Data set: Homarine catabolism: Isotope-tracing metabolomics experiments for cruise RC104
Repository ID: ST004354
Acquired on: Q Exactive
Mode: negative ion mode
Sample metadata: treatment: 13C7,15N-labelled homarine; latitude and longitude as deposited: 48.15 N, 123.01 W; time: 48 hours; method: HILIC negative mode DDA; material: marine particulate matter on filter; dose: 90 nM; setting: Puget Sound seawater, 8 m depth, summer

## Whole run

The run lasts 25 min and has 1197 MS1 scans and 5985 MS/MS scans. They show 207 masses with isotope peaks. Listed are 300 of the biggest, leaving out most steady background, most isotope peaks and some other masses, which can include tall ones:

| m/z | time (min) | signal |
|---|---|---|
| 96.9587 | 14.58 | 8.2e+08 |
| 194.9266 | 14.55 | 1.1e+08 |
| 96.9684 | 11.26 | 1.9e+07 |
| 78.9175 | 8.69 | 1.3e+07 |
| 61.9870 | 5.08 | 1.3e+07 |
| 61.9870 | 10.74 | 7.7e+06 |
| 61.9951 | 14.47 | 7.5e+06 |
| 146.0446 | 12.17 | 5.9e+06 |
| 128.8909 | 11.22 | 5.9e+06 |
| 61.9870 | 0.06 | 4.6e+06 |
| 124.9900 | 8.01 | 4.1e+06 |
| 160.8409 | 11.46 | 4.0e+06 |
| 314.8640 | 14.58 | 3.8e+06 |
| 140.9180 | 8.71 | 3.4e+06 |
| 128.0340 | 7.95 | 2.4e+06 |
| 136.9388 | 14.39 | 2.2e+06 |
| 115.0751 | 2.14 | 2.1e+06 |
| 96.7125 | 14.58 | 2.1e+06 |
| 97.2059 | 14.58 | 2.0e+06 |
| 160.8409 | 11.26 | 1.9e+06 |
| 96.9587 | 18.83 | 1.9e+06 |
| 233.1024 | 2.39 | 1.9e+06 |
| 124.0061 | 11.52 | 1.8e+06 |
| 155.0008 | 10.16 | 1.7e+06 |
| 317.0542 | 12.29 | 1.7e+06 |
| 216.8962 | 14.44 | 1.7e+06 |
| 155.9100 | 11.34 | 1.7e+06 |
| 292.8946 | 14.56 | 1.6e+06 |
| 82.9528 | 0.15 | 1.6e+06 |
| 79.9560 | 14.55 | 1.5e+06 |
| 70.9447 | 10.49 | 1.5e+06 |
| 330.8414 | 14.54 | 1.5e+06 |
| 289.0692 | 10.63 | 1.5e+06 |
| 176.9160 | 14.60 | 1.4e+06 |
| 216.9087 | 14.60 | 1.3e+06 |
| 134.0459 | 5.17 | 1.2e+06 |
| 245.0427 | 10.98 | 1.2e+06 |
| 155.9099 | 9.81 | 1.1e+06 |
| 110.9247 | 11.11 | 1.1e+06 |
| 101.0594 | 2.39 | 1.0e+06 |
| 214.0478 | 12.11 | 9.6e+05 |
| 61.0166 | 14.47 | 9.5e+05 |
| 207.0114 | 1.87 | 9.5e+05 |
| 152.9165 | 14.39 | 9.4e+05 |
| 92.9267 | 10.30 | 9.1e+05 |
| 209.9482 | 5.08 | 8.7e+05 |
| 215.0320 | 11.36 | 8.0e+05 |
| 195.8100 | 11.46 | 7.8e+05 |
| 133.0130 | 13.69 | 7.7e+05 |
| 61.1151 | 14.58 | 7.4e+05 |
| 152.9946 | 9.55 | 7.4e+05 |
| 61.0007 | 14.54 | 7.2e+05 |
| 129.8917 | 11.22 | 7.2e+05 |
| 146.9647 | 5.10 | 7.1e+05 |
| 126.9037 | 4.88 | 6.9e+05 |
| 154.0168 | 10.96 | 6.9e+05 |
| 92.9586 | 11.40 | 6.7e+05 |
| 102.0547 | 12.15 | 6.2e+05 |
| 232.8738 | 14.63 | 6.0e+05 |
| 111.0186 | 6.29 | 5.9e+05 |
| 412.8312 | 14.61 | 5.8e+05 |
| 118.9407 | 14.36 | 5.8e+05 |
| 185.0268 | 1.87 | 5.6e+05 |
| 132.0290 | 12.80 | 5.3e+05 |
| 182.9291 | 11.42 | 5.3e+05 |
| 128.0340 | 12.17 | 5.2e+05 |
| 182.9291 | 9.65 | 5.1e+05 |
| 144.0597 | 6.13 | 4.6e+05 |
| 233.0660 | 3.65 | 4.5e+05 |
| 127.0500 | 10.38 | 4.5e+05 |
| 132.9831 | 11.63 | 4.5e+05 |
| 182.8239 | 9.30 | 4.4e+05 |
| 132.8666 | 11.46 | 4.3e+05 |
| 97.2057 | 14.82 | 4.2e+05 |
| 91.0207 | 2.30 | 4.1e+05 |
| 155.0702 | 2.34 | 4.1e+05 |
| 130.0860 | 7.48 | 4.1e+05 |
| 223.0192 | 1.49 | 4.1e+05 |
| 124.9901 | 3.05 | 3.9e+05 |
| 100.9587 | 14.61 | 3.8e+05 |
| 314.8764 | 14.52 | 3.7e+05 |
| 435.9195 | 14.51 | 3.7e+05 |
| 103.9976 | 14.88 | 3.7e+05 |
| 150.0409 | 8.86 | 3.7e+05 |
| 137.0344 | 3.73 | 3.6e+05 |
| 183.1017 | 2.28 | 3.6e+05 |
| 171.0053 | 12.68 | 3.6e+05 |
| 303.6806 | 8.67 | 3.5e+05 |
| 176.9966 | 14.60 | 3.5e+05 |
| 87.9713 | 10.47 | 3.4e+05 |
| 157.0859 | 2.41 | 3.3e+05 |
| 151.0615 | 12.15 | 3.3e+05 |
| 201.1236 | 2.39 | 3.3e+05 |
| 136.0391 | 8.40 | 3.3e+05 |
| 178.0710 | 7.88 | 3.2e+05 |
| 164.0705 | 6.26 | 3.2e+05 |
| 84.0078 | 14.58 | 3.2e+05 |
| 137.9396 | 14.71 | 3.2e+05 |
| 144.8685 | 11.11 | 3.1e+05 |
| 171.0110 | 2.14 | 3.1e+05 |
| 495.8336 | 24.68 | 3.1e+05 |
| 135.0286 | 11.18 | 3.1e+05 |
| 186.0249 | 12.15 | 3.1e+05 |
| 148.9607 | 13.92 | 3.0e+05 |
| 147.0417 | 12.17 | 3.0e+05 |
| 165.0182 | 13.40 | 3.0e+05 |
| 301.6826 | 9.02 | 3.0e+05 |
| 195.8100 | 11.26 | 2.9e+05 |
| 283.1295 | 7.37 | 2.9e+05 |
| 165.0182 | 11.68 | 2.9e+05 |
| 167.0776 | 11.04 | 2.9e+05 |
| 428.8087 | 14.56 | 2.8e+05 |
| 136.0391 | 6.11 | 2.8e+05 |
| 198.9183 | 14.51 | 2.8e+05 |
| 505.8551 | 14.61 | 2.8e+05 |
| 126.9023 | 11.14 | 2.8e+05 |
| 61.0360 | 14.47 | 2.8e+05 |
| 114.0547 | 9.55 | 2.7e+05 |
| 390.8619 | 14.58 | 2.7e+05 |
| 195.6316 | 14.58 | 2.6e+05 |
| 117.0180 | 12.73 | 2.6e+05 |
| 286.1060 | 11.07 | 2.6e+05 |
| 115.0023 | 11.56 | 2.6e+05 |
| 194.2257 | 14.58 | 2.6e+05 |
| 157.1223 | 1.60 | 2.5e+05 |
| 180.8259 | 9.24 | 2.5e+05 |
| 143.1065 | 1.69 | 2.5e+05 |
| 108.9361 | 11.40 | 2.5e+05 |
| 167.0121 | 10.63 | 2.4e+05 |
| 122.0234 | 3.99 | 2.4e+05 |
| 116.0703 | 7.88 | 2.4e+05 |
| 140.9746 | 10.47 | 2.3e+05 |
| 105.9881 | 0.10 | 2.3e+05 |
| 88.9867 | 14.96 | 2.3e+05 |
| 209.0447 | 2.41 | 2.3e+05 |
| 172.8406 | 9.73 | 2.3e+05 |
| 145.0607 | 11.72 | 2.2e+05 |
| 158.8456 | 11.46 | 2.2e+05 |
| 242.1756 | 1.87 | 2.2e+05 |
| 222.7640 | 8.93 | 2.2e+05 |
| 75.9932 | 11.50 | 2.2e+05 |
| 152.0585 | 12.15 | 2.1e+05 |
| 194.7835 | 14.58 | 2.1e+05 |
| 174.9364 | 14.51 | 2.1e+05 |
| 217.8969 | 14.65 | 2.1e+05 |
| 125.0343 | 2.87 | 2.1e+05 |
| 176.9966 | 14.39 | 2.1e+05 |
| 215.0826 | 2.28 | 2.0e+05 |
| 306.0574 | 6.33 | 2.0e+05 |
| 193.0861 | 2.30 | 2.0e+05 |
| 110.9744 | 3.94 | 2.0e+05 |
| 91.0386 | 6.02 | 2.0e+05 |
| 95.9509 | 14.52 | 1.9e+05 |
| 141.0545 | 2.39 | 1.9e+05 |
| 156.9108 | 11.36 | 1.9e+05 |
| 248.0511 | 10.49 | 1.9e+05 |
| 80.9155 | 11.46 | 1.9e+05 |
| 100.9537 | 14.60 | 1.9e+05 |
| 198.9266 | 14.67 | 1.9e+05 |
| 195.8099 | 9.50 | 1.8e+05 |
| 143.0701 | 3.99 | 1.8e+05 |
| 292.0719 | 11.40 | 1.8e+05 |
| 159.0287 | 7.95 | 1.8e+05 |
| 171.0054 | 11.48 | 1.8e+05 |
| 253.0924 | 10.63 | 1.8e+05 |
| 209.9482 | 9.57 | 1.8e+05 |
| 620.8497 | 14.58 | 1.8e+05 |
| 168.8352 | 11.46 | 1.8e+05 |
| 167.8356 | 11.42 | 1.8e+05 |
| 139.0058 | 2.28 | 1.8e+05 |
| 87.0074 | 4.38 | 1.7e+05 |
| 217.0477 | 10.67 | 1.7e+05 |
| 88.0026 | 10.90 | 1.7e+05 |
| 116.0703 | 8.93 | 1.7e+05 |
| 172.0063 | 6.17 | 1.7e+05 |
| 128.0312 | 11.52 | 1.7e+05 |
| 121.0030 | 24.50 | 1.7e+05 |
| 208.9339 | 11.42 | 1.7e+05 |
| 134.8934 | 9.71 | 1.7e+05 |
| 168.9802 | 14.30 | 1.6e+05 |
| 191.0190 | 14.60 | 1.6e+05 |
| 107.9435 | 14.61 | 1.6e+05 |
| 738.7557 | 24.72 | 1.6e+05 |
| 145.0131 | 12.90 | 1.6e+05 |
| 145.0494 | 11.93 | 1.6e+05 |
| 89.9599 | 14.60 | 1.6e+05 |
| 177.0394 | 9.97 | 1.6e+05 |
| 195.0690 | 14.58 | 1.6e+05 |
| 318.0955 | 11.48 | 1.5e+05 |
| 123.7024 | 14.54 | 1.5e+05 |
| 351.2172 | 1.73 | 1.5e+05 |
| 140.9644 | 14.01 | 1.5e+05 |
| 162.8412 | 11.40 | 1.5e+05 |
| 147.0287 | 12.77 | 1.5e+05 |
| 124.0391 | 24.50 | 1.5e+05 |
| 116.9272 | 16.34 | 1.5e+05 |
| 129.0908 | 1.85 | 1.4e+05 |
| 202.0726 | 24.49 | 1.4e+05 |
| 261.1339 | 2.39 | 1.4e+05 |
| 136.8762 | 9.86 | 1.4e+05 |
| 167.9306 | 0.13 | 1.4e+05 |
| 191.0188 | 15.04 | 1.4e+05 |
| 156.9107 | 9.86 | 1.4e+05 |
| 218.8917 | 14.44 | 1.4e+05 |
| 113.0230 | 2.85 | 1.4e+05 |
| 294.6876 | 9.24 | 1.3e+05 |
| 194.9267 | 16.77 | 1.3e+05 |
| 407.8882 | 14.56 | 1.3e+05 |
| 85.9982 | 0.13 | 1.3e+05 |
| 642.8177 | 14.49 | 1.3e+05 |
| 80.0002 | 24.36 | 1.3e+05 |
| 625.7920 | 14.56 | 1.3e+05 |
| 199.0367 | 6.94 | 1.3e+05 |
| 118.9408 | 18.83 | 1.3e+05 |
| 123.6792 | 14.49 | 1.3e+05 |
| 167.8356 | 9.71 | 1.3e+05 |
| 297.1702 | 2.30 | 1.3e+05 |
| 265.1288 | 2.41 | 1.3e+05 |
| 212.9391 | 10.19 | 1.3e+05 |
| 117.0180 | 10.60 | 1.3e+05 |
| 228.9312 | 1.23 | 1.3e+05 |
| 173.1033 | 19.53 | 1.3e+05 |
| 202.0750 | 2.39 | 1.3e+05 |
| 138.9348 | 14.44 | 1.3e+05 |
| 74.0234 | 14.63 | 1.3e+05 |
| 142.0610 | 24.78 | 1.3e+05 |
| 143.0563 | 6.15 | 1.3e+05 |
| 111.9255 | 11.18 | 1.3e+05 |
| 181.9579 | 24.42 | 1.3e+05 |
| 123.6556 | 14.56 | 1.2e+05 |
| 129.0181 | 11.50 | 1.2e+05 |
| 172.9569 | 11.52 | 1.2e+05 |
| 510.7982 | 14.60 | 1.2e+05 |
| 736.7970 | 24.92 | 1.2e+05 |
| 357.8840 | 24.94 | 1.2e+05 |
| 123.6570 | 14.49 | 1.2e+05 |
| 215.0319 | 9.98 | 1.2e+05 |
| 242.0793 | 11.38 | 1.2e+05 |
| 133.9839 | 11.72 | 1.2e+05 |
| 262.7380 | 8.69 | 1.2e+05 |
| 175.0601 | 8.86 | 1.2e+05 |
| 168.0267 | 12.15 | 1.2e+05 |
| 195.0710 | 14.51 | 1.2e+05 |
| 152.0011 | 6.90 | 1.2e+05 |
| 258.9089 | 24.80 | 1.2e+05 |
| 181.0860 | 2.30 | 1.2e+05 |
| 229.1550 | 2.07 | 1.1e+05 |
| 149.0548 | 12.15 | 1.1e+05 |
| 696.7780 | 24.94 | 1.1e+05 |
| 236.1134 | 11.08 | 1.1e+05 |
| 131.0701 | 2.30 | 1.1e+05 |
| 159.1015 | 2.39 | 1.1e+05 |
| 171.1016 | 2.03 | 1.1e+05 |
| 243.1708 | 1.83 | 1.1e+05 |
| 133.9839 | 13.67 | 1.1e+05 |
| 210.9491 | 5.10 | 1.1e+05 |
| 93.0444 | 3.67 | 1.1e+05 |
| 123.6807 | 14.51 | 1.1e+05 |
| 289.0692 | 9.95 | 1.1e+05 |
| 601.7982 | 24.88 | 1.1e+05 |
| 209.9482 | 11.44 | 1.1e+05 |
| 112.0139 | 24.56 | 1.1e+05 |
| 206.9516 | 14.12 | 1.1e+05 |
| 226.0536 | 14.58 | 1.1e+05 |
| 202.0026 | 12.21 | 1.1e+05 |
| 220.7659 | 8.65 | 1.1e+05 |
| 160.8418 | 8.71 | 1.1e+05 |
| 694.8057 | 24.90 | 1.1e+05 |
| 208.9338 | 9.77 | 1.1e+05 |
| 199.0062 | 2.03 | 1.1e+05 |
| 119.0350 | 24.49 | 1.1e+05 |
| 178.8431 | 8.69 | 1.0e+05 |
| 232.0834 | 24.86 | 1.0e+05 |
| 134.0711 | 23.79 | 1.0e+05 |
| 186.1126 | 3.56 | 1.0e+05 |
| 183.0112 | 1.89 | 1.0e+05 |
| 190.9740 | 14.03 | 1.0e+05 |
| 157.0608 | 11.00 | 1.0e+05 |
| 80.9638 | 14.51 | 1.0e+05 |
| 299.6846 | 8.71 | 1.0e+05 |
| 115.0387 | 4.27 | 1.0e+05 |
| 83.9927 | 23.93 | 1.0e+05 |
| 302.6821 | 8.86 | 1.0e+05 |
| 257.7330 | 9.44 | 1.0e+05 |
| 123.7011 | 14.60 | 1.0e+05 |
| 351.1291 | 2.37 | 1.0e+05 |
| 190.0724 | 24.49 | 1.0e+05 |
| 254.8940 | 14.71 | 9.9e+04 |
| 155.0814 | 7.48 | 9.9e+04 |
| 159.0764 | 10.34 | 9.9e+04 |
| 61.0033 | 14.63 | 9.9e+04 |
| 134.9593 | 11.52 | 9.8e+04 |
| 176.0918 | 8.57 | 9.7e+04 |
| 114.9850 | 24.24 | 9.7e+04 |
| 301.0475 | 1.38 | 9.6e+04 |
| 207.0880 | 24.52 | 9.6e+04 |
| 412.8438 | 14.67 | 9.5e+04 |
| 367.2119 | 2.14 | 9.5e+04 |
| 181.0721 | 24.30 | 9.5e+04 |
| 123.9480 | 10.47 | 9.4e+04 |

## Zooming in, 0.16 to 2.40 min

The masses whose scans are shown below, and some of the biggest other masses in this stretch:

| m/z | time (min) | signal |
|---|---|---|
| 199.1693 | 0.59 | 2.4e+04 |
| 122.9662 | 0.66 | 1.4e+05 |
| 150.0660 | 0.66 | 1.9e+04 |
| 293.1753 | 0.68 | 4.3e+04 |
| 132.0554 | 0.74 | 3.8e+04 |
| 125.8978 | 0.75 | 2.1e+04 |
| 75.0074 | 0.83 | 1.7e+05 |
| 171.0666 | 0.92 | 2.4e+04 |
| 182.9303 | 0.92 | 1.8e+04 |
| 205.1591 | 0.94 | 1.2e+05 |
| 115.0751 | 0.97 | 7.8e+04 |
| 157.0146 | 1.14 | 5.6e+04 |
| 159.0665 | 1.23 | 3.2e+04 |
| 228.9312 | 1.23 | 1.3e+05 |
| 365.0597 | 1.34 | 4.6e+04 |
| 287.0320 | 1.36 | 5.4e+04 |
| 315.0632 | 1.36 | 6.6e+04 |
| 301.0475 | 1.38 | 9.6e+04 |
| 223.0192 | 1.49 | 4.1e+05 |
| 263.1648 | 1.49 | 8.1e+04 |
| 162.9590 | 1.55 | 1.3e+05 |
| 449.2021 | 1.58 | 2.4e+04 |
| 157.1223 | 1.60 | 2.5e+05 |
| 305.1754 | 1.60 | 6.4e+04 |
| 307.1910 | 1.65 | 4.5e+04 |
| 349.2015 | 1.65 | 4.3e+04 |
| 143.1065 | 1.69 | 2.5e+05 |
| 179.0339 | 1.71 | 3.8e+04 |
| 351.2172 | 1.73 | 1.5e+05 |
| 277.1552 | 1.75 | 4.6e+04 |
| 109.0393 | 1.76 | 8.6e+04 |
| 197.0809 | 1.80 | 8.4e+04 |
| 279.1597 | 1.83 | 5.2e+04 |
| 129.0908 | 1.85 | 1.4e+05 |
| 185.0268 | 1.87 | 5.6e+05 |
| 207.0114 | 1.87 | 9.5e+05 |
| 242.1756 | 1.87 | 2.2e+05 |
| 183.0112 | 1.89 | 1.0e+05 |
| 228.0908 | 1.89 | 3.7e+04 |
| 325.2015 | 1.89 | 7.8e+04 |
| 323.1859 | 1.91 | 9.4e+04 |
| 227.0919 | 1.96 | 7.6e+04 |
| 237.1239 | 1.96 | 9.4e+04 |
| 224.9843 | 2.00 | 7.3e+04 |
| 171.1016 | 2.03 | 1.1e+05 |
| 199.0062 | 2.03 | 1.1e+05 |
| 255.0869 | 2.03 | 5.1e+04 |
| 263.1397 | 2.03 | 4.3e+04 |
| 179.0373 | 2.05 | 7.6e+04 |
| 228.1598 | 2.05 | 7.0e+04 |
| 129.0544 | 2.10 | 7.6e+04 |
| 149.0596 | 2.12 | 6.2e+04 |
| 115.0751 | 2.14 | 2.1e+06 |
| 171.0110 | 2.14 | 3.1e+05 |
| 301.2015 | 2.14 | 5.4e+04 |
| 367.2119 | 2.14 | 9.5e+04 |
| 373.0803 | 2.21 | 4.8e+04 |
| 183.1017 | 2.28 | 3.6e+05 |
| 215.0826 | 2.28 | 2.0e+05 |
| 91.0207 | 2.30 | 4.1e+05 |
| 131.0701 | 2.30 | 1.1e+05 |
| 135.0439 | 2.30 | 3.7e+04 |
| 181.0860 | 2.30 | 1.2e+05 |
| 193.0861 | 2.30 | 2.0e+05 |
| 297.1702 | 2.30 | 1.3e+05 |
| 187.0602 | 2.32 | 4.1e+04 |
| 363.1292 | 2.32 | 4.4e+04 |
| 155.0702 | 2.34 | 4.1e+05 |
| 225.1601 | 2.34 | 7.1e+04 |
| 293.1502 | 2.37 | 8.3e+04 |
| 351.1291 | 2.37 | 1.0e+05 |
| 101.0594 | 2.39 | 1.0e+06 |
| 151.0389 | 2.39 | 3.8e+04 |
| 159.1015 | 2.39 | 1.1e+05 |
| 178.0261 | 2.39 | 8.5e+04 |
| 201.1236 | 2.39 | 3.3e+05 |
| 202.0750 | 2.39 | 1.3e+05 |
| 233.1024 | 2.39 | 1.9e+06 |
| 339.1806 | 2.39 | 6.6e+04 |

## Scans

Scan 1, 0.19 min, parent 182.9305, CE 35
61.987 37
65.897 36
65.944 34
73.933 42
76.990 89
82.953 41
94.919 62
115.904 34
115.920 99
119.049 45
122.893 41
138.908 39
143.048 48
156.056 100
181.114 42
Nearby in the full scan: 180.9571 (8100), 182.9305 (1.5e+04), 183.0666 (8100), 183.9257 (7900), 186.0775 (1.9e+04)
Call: Reads as inorganic or metal-containing ion. (p = 0.65)

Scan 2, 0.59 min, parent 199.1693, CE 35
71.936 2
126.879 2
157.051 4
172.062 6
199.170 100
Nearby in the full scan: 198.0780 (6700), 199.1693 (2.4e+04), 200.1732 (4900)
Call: Best ion formula, uncertain: C12H23O2-. This scan alone may not settle the call.

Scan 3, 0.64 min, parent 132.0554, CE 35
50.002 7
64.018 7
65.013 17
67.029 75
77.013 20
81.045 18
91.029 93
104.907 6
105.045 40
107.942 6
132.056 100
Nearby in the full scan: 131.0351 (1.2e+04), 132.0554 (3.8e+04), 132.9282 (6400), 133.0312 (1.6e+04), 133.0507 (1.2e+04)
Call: Precursor loses HCN to 105.045. Small ions: 105.045 C6H5N2-, 91.029 C5H3N2-. No confident formula. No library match.

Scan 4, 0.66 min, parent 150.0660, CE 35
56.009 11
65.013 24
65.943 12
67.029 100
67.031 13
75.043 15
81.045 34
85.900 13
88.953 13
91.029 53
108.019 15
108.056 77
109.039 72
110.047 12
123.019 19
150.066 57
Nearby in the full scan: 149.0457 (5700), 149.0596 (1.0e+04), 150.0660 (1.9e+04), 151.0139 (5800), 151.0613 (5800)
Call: Precursor loses C2H2O to 108.056. Small ions: 109.039 C5H5N2O-, 108.056 C5H6N3-, 108.019 C4H2N3O-, 91.029 C5H3N2-, 81.045 C4H5N2-. No confident formula. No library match.

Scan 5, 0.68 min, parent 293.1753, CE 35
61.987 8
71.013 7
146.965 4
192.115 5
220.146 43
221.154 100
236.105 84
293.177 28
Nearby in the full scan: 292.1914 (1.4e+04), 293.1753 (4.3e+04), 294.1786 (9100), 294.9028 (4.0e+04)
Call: Ion formula C17H25O4-; adduct and structure open. This scan alone may not settle the call.

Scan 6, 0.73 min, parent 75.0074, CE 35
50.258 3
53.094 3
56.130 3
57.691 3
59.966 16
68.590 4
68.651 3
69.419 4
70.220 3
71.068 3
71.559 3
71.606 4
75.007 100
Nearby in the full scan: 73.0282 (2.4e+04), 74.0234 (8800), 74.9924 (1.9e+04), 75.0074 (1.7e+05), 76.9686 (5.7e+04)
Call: Reads as inorganic or metal-containing ion. This scan alone may not settle the call. (p = 0.78)

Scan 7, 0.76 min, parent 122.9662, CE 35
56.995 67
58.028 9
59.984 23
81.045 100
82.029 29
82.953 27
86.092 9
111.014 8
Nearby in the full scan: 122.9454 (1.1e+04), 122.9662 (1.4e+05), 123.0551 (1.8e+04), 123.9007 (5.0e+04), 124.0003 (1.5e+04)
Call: No confident formula. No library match.

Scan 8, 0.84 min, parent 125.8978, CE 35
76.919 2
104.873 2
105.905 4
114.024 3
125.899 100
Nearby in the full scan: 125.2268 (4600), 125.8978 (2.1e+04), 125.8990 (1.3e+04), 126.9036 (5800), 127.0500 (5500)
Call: Reads as inorganic or metal-containing ion. (p = 0.65)

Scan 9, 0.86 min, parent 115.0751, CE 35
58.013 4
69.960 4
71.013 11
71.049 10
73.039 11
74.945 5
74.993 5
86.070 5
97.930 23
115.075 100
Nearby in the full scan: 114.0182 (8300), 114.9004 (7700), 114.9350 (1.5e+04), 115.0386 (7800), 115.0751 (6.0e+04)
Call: Small ions: 71.049 C4H7O-, 71.013 C3H3O2-. No confident formula. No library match.

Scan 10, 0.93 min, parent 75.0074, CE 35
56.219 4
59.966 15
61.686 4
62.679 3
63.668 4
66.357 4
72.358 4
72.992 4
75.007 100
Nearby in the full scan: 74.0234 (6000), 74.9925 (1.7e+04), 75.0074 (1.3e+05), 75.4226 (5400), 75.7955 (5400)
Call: Reads as inorganic or metal-containing ion. This scan alone may not settle the call. (p = 0.78)

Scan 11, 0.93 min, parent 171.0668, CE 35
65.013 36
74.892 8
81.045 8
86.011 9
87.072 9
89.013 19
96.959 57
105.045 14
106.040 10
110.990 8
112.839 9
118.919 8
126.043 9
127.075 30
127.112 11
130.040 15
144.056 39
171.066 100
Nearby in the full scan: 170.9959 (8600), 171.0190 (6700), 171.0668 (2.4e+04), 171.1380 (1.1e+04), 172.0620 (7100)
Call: Precursor loses HCN to 144.056. Best ion formula, uncertain: C9H7N4-. Possibly formed in the source. The spectrum may be mixed.

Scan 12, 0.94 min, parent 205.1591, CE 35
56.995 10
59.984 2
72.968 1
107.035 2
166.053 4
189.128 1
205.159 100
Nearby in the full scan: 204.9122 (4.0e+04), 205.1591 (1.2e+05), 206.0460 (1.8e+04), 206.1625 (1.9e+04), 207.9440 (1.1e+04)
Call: Best ion formula, uncertain: C14H21O-. Possibly formed in the source.

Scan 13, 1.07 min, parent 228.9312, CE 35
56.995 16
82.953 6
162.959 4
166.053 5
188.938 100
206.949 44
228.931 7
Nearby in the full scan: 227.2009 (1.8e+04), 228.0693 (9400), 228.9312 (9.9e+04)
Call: Reads as inorganic or metal-containing ion. (p = 0.80)

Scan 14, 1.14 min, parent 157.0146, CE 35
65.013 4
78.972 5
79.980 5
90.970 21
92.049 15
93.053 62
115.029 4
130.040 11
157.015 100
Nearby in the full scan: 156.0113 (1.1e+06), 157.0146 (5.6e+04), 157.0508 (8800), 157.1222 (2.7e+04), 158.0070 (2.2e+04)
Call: Small ions: 92.049 C6H6N-. No confident formula. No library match.

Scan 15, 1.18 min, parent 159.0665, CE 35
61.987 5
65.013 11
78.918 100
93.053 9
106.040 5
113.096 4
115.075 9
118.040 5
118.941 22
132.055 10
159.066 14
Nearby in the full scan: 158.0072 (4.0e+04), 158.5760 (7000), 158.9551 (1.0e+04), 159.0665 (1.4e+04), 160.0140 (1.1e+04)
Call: Small ions: 132.055 C7H6N3-, 118.040 C6H4N3-, 115.075 C6H11O2-, 106.040 C5H4N3-. No confident formula. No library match. The spectrum may be mixed.

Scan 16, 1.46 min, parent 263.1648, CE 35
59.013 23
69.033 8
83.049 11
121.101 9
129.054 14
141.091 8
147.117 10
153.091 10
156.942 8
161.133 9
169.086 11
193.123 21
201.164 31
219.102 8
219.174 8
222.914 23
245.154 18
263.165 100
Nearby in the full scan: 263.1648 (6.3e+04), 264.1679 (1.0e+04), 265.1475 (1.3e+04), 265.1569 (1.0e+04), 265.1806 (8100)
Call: Small ions: 147.117 C11H15-, 141.091 C8H13O2-, 129.054 C6H9O3-, 121.101 C9H13-, 83.049 C5H7O-. No confident formula. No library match.

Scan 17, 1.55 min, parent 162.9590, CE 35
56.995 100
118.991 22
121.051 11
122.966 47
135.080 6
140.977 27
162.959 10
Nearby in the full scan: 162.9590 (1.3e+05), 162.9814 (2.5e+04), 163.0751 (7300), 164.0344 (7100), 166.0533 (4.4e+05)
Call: No confident formula. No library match.

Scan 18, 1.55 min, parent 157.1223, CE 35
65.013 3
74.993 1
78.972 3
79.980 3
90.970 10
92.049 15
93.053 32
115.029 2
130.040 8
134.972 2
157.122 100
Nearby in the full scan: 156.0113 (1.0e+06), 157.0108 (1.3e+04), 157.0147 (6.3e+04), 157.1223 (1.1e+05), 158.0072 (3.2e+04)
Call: No confident formula. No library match.

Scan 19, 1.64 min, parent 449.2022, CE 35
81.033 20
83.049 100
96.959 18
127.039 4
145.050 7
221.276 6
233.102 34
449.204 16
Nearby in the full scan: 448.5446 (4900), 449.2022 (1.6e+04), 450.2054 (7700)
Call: Small ions: 83.049 C5H7O-, 81.033 C5H5O-. No confident formula. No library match.

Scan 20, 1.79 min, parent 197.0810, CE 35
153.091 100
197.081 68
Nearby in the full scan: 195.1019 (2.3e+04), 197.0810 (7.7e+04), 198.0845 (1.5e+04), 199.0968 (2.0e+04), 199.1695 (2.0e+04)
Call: Precursor loses CO2 to 153.091. Best ion formula, uncertain: C10H13O4-. (p = 0.66)

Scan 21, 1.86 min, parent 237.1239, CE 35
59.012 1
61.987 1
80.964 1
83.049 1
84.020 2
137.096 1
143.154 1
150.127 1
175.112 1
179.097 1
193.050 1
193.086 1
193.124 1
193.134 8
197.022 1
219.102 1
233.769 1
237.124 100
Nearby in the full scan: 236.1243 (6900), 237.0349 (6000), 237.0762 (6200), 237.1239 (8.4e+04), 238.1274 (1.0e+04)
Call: Precursor loses CO2 to 193.134. Small ions: 150.127 C10H16N-, 83.049 C5H7O-. No confident formula. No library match.

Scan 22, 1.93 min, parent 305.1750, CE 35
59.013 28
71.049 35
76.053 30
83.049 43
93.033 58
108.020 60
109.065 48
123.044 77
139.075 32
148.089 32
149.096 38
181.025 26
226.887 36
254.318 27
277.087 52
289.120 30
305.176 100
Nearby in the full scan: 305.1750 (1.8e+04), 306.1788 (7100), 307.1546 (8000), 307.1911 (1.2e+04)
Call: Fragment formulas: 123.044 C7H7O2-, 109.065 C7H9O-, 93.033 C6H5O-, 83.049 C5H7O-. Best ion formula, uncertain: C18H25O4-. (p = 0.75)

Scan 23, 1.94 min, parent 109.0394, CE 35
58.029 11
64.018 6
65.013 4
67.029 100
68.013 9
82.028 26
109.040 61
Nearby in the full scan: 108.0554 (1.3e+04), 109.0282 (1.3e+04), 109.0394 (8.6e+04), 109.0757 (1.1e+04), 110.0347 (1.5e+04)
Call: Precursor loses HCN to 82.028, C2H2O to 67.029. No confident formula. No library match.

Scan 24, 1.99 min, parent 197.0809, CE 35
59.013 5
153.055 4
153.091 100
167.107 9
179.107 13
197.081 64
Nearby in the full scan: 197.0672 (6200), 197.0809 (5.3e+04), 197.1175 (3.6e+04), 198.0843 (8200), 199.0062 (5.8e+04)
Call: Best ion formula, uncertain: C10H13O4-. This ion alone may not settle the call. (p = 0.51)

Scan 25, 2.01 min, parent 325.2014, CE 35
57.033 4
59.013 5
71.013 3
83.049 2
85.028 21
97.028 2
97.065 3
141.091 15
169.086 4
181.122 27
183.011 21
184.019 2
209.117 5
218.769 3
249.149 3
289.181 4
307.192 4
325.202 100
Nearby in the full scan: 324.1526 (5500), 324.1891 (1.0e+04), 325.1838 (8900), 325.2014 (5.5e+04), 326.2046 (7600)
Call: Small ions: 141.091 C8H13O2-, 97.065 C6H9O-, 85.028 C4H5O2-. No confident formula. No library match.

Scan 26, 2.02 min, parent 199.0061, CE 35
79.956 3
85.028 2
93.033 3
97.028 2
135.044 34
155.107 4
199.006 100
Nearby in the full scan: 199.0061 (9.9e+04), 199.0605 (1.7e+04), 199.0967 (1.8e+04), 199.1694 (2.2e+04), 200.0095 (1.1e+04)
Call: [M-H]- of C8H8O4S; best candidate, uncertain: 4-acetylbenzenesulfonic acid, CC(=O)c1ccc(S(=O)(=O)O)cc1. (p = 0.62).
Candidates for C8H8O4S [M-H]-, with the chance of each:
- 4-acetylbenzenesulfonic acid, CC(=O)c1ccc(S(=O)(=O)O)cc1, p=0.62
- not listed, p=0.38

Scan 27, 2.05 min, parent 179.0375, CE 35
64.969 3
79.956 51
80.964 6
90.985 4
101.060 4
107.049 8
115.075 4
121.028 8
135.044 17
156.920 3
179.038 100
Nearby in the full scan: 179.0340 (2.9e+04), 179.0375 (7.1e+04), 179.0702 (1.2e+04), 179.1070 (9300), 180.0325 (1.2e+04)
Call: Small ions: 115.075 C6H11O2-, 101.060 C5H9O2-. No confident formula. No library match.

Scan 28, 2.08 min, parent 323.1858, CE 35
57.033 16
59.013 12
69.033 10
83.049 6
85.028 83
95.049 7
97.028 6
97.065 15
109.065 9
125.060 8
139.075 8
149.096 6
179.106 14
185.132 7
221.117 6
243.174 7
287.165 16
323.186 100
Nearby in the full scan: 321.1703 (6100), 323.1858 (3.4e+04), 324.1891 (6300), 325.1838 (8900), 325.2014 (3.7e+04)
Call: Candidate ion formulas, none certain: C18H27O5- 0.83. If right, neutral C18H28O5, [M-H]-. If C18H27O5-: peaks explained: 179.106 C11H15O2-, 97.065 C6H9O-, 85.028 C4H5O2-, 69.033 C4H5O-, 59.013 C2H3O2-, 57.033 C3H5O-. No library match.

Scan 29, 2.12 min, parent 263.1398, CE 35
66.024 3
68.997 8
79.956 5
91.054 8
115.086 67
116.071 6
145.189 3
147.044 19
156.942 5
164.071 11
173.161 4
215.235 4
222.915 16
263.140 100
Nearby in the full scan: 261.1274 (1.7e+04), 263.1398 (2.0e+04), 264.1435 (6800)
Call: Candidate ion formulas, none certain: C14H19N2O3- 0.76. If right, neutral C14H20N2O3, [M-H]-. If C14H19N2O3-: fragment formulas: 164.071 C9H10NO2-, 147.044 C9H7O2-, 116.071 C5H10NO2-, 115.086 C5H11N2O-, 91.054 C7H7-, 68.997 C3HO2-. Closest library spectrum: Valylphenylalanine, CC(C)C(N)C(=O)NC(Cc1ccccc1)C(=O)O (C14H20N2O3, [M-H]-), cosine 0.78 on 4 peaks; too weak to name it.

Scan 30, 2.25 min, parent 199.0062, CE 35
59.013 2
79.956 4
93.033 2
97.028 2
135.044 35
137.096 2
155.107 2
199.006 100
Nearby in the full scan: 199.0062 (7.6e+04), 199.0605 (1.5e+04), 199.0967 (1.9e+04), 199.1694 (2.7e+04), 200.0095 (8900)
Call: Assigned product ions: 135.044 C8H7O2-, 93.033 C6H5O-. [M-H]- of C8H8O4S; best candidate, uncertain: 4-acetylbenzenesulfonic acid, CC(=O)c1ccc(S(=O)(=O)O)cc1. (p = 0.61).
Candidates for C8H8O4S [M-H]-, with the chance of each:
- 4-acetylbenzenesulfonic acid, CC(=O)c1ccc(S(=O)(=O)O)cc1, p=0.61
- not listed, p=0.39

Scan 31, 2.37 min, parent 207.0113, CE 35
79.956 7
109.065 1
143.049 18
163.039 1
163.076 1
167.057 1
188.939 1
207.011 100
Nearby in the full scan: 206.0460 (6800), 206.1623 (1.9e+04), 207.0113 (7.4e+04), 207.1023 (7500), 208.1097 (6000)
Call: Candidate ion formulas, none certain: C10H7O3S- 0.65. If right, neutral C10H8O3S, [M-H]-. If C10H7O3S-: fragments: 163.039 C9H7O3-, 143.049 C10H7O-. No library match.

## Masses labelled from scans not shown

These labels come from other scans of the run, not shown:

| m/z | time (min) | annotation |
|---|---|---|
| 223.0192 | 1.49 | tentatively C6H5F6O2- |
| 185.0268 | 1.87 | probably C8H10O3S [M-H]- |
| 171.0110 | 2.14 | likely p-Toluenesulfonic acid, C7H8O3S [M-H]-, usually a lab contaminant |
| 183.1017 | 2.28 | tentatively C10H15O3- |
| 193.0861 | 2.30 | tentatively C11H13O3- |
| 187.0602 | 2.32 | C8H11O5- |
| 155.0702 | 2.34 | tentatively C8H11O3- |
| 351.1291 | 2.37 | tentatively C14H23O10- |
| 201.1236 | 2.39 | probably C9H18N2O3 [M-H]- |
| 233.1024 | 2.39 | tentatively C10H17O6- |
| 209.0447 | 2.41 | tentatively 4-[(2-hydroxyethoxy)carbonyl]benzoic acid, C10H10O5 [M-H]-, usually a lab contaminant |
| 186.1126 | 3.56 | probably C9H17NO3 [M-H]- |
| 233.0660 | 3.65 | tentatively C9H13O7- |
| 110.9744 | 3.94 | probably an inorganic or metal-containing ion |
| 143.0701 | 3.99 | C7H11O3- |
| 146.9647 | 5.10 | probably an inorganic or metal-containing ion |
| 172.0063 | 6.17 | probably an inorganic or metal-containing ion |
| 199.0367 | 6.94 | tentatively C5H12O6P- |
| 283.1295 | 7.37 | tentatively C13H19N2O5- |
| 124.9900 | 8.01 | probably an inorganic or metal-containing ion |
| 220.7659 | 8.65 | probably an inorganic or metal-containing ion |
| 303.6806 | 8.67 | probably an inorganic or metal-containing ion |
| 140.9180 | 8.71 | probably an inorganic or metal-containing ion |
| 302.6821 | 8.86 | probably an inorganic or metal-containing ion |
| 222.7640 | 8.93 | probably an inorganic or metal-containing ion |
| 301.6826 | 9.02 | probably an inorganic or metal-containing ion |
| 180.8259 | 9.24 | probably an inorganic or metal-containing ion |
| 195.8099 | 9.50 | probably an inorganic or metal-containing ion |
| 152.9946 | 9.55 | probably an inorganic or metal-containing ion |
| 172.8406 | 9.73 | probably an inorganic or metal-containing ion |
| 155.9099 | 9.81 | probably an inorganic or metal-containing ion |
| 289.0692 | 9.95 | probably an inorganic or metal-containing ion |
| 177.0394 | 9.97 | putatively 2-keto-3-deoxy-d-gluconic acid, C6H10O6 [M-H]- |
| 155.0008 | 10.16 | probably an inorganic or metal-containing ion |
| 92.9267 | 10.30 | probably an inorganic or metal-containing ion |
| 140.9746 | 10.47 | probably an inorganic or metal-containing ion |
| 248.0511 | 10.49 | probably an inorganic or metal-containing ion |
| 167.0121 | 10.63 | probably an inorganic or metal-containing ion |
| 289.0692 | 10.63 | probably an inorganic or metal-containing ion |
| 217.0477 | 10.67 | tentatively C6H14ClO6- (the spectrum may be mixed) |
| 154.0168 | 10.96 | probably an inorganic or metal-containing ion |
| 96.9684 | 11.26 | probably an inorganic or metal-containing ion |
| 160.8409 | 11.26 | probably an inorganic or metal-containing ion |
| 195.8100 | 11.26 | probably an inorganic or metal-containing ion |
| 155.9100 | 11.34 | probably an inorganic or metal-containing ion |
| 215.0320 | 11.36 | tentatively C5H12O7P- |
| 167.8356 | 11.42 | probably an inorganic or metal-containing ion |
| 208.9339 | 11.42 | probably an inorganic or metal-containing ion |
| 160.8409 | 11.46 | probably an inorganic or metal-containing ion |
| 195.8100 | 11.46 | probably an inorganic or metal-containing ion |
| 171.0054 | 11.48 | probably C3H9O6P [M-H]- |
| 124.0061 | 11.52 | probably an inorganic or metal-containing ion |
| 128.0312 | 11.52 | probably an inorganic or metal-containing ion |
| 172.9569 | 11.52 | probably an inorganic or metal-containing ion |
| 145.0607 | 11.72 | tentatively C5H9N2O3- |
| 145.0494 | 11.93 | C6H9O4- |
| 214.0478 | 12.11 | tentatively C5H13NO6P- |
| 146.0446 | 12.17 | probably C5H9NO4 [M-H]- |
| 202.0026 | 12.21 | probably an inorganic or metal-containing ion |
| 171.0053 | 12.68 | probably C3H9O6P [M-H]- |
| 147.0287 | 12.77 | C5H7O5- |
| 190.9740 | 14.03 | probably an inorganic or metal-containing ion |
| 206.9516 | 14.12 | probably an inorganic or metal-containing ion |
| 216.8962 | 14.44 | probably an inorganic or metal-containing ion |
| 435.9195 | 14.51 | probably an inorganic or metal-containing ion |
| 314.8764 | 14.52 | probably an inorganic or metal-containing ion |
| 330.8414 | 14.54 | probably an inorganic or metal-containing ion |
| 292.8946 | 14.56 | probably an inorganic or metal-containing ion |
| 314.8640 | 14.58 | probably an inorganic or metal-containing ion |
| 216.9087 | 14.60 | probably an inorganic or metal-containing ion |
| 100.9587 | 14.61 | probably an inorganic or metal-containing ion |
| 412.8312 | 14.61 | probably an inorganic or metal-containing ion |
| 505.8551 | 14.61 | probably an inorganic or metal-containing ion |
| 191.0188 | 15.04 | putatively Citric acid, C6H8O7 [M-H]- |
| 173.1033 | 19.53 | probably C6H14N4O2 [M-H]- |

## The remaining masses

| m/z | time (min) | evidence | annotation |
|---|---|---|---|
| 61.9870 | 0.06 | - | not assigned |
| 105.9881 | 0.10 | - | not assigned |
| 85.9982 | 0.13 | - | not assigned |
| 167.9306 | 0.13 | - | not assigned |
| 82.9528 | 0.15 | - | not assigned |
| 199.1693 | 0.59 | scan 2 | tentatively C12H23O2- |
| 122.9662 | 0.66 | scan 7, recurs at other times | not assigned (perhaps background, or a peak's tail) |
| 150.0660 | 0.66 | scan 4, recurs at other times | not assigned (perhaps background, or a peak's tail) |
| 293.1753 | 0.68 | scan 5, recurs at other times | probably C17H25O4- (perhaps background, or a peak's tail) |
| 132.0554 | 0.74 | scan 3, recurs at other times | not assigned (perhaps background, or a peak's tail) |
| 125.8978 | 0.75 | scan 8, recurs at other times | probably an inorganic or metal-containing ion (perhaps background, or a peak's tail) |
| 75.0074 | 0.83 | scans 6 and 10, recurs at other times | probably an inorganic or metal-containing ion (perhaps background, or a peak's tail) |
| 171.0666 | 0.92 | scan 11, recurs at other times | tentatively C9H7N4- (the spectrum may be mixed) (perhaps background, or a peak's tail) |
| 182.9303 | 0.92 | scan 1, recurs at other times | probably an inorganic or metal-containing ion (perhaps background, or a peak's tail) |
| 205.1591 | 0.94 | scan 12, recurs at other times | tentatively C14H21O- (perhaps background, or a peak's tail) |
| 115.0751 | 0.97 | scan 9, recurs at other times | not assigned (perhaps background, or a peak's tail) |
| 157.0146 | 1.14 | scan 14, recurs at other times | not assigned (perhaps background, or a peak's tail) |
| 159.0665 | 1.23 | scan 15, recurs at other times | not assigned (perhaps background, or a peak's tail) |
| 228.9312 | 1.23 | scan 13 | probably an inorganic or metal-containing ion |
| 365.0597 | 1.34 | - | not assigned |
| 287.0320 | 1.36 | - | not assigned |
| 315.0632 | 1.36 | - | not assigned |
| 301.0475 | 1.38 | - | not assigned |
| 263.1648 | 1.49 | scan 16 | not assigned |
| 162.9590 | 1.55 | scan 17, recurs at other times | not assigned (perhaps background, or a peak's tail) |
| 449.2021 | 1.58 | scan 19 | not assigned |
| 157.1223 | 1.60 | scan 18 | not assigned |
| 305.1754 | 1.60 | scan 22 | tentatively C18H25O4- |
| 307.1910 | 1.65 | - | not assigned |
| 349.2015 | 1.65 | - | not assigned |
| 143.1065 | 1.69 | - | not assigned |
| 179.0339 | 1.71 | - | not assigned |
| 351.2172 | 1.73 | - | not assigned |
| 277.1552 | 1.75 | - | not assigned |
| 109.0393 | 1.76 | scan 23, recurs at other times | not assigned (perhaps background, or a peak's tail) |
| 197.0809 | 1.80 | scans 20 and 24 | tentatively C10H13O4- |
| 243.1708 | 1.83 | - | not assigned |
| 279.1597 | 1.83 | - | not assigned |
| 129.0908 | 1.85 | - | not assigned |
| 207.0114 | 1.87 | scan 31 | not assigned |
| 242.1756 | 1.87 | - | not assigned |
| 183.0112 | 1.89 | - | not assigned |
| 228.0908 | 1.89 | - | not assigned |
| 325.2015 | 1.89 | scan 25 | not assigned |
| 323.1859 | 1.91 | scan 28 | not assigned |
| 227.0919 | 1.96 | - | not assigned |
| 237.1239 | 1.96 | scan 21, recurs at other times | not assigned (perhaps background, or a peak's tail) |
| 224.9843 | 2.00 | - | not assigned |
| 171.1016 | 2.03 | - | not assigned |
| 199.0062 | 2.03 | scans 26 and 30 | tentatively 4-acetylbenzenesulfonic acid, C8H8O4S [M-H]- |
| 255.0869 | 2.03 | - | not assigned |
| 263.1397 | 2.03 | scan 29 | not assigned |
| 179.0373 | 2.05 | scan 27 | not assigned |
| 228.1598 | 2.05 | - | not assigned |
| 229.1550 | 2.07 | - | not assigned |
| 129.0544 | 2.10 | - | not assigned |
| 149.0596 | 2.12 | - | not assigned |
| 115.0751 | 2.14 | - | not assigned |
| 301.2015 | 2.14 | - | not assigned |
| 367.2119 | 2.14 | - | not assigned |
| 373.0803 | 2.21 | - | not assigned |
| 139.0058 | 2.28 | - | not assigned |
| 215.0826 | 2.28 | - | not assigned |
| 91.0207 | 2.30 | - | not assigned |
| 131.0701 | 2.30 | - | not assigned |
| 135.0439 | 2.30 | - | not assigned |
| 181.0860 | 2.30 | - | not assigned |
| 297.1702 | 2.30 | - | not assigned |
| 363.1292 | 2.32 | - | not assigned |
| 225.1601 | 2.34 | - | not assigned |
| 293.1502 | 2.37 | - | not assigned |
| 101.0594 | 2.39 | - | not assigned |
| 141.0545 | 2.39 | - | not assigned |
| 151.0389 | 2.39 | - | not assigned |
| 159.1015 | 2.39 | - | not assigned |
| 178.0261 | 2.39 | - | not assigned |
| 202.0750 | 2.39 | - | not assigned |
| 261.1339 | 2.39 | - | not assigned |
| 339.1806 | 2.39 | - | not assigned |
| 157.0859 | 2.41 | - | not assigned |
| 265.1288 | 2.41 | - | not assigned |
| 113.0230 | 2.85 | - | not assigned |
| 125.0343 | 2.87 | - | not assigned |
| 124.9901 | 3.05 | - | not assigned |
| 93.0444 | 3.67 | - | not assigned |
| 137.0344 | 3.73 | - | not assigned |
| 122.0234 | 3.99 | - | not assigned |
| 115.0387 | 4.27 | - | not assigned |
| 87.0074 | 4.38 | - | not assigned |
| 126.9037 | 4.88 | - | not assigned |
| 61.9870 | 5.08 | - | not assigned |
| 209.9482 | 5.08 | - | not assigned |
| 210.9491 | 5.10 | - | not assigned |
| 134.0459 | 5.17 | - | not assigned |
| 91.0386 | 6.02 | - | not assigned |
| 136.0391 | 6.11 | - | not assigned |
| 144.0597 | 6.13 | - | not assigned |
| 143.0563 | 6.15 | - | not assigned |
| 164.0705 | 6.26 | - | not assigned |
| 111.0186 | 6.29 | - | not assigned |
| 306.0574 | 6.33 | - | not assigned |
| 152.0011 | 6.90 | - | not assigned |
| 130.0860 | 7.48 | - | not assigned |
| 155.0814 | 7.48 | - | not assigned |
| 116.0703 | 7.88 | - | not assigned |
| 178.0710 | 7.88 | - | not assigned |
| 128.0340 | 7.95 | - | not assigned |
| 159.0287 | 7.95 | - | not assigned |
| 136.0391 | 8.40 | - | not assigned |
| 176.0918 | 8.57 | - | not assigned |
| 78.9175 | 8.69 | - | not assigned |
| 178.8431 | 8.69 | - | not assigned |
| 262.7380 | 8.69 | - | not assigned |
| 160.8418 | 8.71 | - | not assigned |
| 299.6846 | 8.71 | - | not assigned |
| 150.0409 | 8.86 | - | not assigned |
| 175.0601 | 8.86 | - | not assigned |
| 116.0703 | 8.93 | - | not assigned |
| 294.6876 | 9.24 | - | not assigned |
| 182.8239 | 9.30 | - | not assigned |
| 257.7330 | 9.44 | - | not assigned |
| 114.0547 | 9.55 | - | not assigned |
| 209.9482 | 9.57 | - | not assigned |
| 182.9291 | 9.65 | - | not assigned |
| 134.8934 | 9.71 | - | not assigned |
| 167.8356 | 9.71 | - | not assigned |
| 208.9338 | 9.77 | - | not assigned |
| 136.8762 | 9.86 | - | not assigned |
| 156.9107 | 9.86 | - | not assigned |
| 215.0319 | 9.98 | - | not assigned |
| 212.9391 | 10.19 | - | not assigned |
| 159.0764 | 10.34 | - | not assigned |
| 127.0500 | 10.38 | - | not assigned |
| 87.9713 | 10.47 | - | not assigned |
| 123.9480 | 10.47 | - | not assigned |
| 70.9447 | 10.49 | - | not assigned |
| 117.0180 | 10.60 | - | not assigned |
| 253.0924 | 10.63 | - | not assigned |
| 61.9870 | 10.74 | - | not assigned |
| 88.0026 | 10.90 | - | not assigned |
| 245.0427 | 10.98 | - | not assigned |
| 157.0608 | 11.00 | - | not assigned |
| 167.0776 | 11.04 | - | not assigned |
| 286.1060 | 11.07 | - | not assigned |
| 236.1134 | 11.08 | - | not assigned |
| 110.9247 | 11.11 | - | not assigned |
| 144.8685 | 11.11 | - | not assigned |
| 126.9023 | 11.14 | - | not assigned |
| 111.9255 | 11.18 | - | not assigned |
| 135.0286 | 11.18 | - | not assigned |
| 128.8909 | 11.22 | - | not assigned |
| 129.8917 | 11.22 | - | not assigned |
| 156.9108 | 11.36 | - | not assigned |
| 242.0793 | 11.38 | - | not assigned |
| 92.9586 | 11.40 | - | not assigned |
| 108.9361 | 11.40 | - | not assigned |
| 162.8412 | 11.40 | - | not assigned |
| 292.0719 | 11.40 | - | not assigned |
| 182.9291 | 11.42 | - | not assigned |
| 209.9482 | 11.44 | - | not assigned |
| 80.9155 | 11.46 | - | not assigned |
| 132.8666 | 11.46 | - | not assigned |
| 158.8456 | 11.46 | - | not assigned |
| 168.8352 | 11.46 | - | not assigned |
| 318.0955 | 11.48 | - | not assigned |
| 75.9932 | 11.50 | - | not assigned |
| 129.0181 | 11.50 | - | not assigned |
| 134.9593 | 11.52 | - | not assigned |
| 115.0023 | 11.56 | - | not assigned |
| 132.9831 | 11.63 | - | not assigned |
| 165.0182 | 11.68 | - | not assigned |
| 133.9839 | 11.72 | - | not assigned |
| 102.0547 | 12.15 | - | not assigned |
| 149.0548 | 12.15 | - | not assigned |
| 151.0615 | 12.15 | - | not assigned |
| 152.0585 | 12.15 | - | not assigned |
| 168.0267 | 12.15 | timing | probably [M+Na-2H]- of the molecule that gives 146.0446 (C5H9NO4) |
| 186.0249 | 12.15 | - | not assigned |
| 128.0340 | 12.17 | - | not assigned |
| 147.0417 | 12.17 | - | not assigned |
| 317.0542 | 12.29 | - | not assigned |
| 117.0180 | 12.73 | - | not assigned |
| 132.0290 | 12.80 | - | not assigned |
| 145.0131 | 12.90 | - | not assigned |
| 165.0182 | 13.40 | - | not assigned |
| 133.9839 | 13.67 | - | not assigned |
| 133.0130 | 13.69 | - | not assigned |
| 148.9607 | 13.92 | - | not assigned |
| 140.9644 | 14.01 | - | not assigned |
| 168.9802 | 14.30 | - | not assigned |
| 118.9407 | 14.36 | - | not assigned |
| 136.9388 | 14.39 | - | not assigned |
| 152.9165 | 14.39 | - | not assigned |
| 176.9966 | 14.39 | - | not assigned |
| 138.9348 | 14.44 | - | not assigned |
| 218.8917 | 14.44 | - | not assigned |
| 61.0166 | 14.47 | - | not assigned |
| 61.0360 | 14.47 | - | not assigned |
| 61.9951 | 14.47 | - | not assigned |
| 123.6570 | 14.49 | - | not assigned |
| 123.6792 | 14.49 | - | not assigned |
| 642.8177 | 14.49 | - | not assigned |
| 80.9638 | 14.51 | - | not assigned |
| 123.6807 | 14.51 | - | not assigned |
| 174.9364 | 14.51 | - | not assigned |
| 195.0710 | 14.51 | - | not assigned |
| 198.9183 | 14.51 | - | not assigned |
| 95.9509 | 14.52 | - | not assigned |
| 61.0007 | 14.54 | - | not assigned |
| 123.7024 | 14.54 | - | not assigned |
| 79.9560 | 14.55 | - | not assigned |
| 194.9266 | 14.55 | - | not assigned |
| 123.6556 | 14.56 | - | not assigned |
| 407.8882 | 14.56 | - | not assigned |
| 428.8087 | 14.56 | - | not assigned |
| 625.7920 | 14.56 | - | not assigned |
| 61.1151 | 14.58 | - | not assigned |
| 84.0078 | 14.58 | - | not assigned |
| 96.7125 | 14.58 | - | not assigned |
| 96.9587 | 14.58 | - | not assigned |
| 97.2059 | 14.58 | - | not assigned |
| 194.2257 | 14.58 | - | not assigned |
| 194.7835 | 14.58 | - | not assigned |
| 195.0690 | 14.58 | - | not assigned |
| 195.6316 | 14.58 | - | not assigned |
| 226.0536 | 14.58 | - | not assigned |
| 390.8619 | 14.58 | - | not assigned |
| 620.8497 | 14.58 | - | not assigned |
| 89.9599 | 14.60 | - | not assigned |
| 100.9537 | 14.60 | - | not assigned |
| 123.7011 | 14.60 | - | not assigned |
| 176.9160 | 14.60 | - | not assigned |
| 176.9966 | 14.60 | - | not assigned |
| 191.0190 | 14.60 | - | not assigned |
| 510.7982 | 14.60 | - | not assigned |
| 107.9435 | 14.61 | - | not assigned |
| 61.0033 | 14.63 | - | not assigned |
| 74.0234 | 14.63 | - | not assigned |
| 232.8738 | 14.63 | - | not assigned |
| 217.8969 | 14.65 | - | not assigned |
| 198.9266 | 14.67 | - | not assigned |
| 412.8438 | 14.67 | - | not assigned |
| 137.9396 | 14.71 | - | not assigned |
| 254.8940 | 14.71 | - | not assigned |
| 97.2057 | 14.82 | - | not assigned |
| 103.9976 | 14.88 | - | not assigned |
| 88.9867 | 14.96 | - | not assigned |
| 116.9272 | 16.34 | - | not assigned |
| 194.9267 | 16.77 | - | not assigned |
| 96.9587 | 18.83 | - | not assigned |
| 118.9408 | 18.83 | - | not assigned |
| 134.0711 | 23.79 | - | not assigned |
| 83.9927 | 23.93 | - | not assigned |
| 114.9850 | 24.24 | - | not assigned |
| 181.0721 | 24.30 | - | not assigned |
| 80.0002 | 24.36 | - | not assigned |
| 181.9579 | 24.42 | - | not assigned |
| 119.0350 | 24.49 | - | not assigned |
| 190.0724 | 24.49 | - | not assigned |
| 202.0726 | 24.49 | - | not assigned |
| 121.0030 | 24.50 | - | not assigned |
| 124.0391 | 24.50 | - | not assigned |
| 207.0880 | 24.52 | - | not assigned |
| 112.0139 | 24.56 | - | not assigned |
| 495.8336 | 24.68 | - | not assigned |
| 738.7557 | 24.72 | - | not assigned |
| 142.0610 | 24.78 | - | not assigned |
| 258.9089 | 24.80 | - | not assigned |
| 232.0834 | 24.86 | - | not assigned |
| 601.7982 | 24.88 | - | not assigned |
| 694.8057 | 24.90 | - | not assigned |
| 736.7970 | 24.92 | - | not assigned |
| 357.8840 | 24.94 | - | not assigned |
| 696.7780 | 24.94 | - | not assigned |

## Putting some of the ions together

- At 12.17 min, 2 masses probably come from one molecule, C5H9NO4: 146.0446 [M-H]- and 168.0267 [M+Na-2H]-.